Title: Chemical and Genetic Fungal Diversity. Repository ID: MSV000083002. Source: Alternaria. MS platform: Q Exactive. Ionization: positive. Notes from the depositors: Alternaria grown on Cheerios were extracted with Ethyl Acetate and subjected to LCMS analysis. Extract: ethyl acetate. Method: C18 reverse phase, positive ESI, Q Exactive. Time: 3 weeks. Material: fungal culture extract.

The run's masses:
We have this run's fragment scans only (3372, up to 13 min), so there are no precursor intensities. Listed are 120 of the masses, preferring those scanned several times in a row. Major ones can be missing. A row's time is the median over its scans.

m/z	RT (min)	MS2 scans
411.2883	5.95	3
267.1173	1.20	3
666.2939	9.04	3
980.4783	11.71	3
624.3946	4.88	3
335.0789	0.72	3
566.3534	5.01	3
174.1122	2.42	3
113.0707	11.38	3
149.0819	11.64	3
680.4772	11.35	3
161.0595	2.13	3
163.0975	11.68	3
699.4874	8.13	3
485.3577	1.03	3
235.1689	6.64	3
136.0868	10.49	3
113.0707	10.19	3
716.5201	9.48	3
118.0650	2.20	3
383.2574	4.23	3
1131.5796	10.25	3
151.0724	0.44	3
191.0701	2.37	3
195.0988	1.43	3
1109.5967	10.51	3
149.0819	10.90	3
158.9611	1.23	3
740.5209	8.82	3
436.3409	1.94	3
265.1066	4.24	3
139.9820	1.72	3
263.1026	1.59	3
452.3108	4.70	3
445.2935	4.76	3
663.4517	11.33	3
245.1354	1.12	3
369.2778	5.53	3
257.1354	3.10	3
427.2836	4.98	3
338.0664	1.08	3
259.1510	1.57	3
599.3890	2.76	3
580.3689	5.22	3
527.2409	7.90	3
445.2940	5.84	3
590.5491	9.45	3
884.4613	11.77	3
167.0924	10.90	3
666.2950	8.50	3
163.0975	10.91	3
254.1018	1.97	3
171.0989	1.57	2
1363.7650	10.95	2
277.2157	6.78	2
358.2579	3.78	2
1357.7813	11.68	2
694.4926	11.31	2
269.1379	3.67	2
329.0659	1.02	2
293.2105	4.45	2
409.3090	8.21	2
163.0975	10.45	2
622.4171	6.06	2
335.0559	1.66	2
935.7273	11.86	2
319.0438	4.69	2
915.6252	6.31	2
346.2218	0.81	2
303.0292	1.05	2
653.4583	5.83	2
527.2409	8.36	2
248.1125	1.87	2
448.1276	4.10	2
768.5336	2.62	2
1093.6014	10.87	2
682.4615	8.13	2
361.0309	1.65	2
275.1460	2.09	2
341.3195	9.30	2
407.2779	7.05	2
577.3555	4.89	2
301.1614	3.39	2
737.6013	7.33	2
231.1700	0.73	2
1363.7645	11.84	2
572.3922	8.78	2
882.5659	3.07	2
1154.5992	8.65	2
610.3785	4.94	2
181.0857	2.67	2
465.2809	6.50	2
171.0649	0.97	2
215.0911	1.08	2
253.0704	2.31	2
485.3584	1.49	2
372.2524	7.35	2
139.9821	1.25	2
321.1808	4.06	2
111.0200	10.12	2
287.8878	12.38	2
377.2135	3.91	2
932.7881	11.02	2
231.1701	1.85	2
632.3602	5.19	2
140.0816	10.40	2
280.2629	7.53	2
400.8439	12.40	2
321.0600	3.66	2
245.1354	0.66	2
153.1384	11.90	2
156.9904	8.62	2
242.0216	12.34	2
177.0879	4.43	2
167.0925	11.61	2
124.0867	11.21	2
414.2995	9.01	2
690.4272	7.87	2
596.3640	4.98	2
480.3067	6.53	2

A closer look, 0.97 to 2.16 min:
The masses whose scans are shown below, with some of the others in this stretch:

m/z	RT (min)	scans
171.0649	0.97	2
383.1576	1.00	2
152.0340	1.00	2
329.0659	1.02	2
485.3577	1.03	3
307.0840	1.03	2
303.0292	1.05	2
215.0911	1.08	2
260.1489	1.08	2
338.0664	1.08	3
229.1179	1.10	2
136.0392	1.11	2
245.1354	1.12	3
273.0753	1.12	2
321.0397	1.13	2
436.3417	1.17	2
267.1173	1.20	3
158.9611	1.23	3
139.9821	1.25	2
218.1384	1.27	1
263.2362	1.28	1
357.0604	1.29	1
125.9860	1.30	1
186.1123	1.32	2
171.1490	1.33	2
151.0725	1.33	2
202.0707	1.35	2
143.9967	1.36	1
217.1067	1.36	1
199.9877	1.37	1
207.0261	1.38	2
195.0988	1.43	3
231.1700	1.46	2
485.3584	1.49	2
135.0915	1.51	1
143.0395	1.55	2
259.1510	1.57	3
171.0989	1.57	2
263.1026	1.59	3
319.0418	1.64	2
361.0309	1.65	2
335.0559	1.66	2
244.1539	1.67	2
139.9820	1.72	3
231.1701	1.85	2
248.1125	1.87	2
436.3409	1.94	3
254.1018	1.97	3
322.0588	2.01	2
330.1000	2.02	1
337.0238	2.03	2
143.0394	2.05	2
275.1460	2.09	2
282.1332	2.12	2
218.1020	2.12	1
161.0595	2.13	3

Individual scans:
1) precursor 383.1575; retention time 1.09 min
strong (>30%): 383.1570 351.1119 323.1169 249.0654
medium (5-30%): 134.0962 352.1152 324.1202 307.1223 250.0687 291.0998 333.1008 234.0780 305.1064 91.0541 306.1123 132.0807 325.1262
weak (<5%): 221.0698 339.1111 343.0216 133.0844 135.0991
By mass alone: 134.0962 C9H12N+, 132.0807 C9H10N+, 91.0541 C7H7+. No formula scored well. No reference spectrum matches.

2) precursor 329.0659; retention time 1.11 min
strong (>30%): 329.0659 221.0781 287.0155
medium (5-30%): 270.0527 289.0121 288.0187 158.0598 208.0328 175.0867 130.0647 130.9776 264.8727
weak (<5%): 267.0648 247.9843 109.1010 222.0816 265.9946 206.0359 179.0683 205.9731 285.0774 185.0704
By mass alone: 109.1010 C8H13+. No formula scored well. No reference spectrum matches.

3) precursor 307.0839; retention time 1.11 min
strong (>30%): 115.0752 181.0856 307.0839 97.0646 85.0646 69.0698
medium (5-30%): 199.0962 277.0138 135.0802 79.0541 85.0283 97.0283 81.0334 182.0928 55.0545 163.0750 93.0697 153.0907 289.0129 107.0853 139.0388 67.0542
Best ion formula, uncertain: C12H19O7S+. This ion alone may not settle the call. Estimated probability 0.86.

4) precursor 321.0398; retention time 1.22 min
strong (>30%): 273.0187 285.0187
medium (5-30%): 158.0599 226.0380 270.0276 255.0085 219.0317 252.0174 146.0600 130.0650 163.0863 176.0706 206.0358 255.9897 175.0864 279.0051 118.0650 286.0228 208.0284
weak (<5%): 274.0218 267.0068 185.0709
Mass differences fit 2 H2O to 285.0187. Assigned ions: 285.0187 C12H11Cl2N2O2+, 273.0187 C11H11Cl2N2O2+, 255.0085 C11H9Cl2N2O+, 158.0599 C10H8NO+. Tentatively NC(=O)c1ccc(C(O)C(CO)NC(=O)C(Cl)Cl)cc1 or a related isomer (C12H14Cl2N2O4, [M+H]+). Estimated probability 0.51.
Candidates for C12H14Cl2N2O4 [M+H]+, with the chance of each:
- NC(=O)c1ccc(C(O)C(CO)NC(=O)C(Cl)Cl)cc1 36%
- O=CNc1ccc(C(O)C(CO)NC(=O)C(Cl)Cl)cc1 (in silico) 3%
- something else 61%

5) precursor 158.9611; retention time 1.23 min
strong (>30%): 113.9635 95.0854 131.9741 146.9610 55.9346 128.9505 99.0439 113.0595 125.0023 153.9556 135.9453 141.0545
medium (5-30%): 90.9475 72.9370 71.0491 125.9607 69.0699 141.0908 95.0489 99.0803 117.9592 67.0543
Reads as iron adduct ion (FeC3H5NO3+). Estimated probability 0.96.

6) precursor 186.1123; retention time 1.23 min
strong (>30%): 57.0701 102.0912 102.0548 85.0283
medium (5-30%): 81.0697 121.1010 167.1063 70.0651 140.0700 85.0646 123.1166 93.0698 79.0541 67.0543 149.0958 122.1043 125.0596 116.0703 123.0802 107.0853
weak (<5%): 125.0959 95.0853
Mass differences fit C2H6O to 140.0700, C5H7NO3 to 57.0701. Assigned ions: 102.0912 C5H12NO+, 102.0548 C4H8NO2+, 57.0701 C4H9+. Ion C9H16NO3+, likely [M+H]+ of C9H15NO3; structure open. Estimated probability 0.83.
Candidates for C9H15NO3 [M+H]+, with the chance of each:
- CC(=O)CC(=O)NC(=O)CC(C)C (in silico) 7%
- 2-methyl-N-(3-oxobutanoyl)butanamide, CCC(C)C(=O)NC(=O)CC(C)=O 6%
- N-(3-oxobutanoyl)pentanamide, CCCCC(=O)NC(=O)CC(C)=O 4%
- something else 83%

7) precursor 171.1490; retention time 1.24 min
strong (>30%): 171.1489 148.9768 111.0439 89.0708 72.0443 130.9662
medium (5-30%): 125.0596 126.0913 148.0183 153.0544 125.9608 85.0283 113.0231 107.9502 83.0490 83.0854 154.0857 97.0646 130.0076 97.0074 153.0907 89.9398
Mass differences fit C2H7N to 126.0913. The ion is C9H19N2O+. A better scan would help confirm this. Much of the strong signal is not assigned to this ion.

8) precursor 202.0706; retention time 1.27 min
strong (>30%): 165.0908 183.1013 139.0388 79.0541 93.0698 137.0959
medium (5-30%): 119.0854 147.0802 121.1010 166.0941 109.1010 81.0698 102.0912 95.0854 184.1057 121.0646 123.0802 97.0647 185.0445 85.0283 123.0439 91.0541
Best ion formula, uncertain: C8H12NO5+. A better scan would help confirm this. Much of the strong signal is not assigned to this ion.

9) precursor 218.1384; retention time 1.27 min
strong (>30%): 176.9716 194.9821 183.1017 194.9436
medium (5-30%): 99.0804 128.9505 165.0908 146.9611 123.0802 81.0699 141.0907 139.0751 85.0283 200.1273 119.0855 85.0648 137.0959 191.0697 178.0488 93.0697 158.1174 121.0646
Mass differences fit H2O to 200.1273, H2O + NH3 to 183.1017, C2H4O2 to 158.1174. Assigned product ions: 183.1017 C10H15O3+, 165.0908 C10H13O2+, 123.0802 C8H11O+, 99.0804 C6H11O+. Ion C10H20NO4+, likely [M+NH4]+ of C10H16O4; structure open. Estimated probability 0.95.

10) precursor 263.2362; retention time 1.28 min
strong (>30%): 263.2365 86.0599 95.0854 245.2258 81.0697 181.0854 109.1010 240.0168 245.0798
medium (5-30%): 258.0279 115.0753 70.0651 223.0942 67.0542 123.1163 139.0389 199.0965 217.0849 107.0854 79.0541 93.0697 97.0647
Mass differences fit H2O to 245.2258. By mass alone: 123.1163 C9H15+, 109.1010 C8H13+, 95.0854 C7H11+, 81.0697 C6H9+, 67.0542 C5H7+. No formula scored well. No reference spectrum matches.

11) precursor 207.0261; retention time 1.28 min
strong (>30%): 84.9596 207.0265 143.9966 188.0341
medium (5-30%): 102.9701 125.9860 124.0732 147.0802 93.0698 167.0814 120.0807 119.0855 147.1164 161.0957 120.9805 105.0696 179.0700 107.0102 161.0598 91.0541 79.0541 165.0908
By mass alone: 79.0541 C6H7+. No formula scored well. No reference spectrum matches.

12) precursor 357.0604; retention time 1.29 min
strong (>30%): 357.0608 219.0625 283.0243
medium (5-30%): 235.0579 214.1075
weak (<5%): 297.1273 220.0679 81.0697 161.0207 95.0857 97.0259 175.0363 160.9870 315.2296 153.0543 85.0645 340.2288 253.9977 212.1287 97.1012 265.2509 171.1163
Tentative formulas, best first: C10H19N2O8P2+, score 0.73. Top candidate: [M+H]+ of C10H18N2O8P2. Assuming C10H19N2O8P2+: fragment formulas: 283.0243 C7H13N2O6P2+, 253.9977 C6H10NO6P2+, 153.0543 C8H9O3+, 95.0857 C7H11+, 85.0645 C5H9O+, 81.0697 C6H9+. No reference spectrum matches.

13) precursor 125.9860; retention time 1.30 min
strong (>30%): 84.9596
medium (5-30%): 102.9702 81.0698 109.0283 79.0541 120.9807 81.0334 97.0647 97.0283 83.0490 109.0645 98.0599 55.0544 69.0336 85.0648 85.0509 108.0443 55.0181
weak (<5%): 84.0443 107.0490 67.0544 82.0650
No formula scored well. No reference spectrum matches.

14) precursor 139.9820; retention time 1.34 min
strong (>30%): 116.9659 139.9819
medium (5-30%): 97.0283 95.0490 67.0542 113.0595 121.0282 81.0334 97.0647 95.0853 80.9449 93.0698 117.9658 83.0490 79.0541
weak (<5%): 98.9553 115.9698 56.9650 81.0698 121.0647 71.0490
No formula scored well. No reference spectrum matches.

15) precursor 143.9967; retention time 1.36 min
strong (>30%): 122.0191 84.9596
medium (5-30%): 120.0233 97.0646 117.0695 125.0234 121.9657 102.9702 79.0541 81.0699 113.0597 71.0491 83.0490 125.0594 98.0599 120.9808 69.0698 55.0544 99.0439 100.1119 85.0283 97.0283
By mass alone: 97.0283 C5H5O2+. No formula scored well. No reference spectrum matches.

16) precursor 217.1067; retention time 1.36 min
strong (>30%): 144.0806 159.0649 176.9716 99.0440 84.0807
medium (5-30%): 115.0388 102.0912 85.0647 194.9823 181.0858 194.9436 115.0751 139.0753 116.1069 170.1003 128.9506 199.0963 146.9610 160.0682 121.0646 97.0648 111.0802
Mass differences fit 2 H2O to 181.0858, C5H8O4 to 85.0647. By mass alone: 159.0649 C7H11O4+, 144.0806 C10H10N+, 115.0388 C5H7O3+, 99.0440 C5H7O2+, 84.0807 C5H10N+. No formula scored well. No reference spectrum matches.

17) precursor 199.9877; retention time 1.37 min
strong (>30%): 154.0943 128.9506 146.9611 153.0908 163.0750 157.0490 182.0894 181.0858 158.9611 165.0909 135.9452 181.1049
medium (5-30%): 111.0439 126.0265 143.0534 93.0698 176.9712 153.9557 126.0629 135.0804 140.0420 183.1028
Reads as iron adduct ion (FeC5H8N2O3+). A better scan would help confirm this. Estimated probability 0.92.

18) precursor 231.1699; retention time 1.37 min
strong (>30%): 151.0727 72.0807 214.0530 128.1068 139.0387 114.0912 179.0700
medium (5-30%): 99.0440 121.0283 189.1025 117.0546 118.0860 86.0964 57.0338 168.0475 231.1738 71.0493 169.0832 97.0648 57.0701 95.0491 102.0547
The ion is C11H23N2O3+. Estimated probability 0.98. Likely class: Carboxylic acids and derivatives. A better scan would help confirm this.

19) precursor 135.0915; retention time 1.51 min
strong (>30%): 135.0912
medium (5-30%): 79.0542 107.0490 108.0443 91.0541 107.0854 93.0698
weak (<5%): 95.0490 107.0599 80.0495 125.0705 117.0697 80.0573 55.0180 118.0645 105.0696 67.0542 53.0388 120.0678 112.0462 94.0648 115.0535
Mass differences fit C2H4 to 107.0599. Assigned product ions: 107.0599 C6H7N2+, 93.0698 C7H9+, 91.0541 C7H7+, 79.0542 C6H7+. The ion is C8H11N2+.

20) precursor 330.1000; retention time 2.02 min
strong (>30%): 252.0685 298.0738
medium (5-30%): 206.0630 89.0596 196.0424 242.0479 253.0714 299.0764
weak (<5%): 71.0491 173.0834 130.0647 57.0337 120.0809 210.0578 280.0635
Fragment formulas: 298.0738 C13H16NO5S+, 252.0685 C12H14NO3S+, 206.0630 C11H12NOS+. Ion C14H20NO6S+, likely [M+H]+ of C14H19NO6S; structure open. Estimated probability 0.97.

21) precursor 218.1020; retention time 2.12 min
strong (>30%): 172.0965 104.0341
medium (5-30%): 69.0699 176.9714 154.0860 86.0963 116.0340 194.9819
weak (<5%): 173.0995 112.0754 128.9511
Peaks explained: 172.0965 C8H14NO3+, 154.0860 C8H12NO2+, 104.0341 C3H6NO3+, 69.0699 C5H9+. Ion C9H16NO5+, likely [M+H]+ of C9H15NO5; structure open. Estimated probability 0.97. Likely class: Carboxylic acids and derivatives.

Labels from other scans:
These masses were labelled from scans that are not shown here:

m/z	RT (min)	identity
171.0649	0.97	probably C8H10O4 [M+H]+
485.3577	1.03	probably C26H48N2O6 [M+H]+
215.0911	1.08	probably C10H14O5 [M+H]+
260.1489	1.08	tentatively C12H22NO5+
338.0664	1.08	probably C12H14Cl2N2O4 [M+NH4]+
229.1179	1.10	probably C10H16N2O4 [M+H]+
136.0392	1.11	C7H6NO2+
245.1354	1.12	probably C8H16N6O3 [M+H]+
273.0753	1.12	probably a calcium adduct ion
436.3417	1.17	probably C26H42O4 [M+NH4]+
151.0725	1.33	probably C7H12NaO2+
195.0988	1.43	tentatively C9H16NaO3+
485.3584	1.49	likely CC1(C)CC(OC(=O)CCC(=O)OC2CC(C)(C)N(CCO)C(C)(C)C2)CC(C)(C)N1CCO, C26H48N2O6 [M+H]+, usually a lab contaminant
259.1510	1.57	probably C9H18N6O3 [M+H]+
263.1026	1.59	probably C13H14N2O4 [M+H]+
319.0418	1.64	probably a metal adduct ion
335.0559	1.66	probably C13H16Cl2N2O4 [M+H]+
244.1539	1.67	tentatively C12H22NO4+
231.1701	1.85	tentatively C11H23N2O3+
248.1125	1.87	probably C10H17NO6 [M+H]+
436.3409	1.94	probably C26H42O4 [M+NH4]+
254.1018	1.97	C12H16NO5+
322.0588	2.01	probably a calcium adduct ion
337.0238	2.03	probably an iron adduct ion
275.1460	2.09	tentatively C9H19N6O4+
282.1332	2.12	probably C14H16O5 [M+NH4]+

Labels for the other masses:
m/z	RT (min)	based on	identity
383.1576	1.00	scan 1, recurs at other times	unknown (perhaps background, or a peak's tail)
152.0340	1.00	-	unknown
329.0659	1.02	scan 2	unknown
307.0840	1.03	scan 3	tentatively C12H19O7S+
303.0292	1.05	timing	probably [M+H-H2O]+ of the molecule that gives 321.0397 (tentatively NC(=O)c1ccc(C(O)C(CO)NC(=O)C(Cl)Cl)cc1 or an isomer)
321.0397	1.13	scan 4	tentatively NC(=O)c1ccc(C(O)C(CO)NC(=O)C(Cl)Cl)cc1 or an isomer, C12H14Cl2N2O4 [M+H]+
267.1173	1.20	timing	probably [M+Na]+ of the molecule that gives 245.1354 (C8H16N6O3)
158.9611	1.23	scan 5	probably an iron adduct ion
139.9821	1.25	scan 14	unknown
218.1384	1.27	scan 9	probably C10H16O4 [M+NH4]+
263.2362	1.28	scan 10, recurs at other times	unknown (perhaps background, or a peak's tail)
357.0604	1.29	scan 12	unknown
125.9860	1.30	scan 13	unknown
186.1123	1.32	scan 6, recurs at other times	probably C9H15NO3 [M+H]+ (perhaps background, or a peak's tail)
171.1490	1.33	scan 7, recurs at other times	probably C9H19N2O+ (the spectrum may be mixed) (perhaps background, or a peak's tail)
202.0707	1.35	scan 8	tentatively C8H12NO5+ (the spectrum may be mixed)
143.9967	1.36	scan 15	unknown
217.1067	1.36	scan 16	unknown
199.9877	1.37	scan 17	probably an iron adduct ion
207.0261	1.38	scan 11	unknown
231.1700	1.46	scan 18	probably C11H23N2O3+
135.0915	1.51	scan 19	probably C8H11N2+
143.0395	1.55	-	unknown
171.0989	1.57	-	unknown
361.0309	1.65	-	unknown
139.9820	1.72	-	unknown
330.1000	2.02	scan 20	probably C14H19NO6S [M+H]+
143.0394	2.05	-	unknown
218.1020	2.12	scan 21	probably C9H15NO5 [M+H]+
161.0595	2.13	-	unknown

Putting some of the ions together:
- At 1.12 min, 2 masses probably come from one molecule, C8H16N6O3: 245.1354 [M+H]+ and 267.1173 [M+Na]+.
- At 1.13 min, 2 masses probably come from one molecule, tentatively NC(=O)c1ccc(C(O)C(CO)NC(=O)C(Cl)Cl)cc1 or an isomer (C12H14Cl2N2O4): 321.0397 [M+H]+ and 303.0292 [M+H-H2O]+.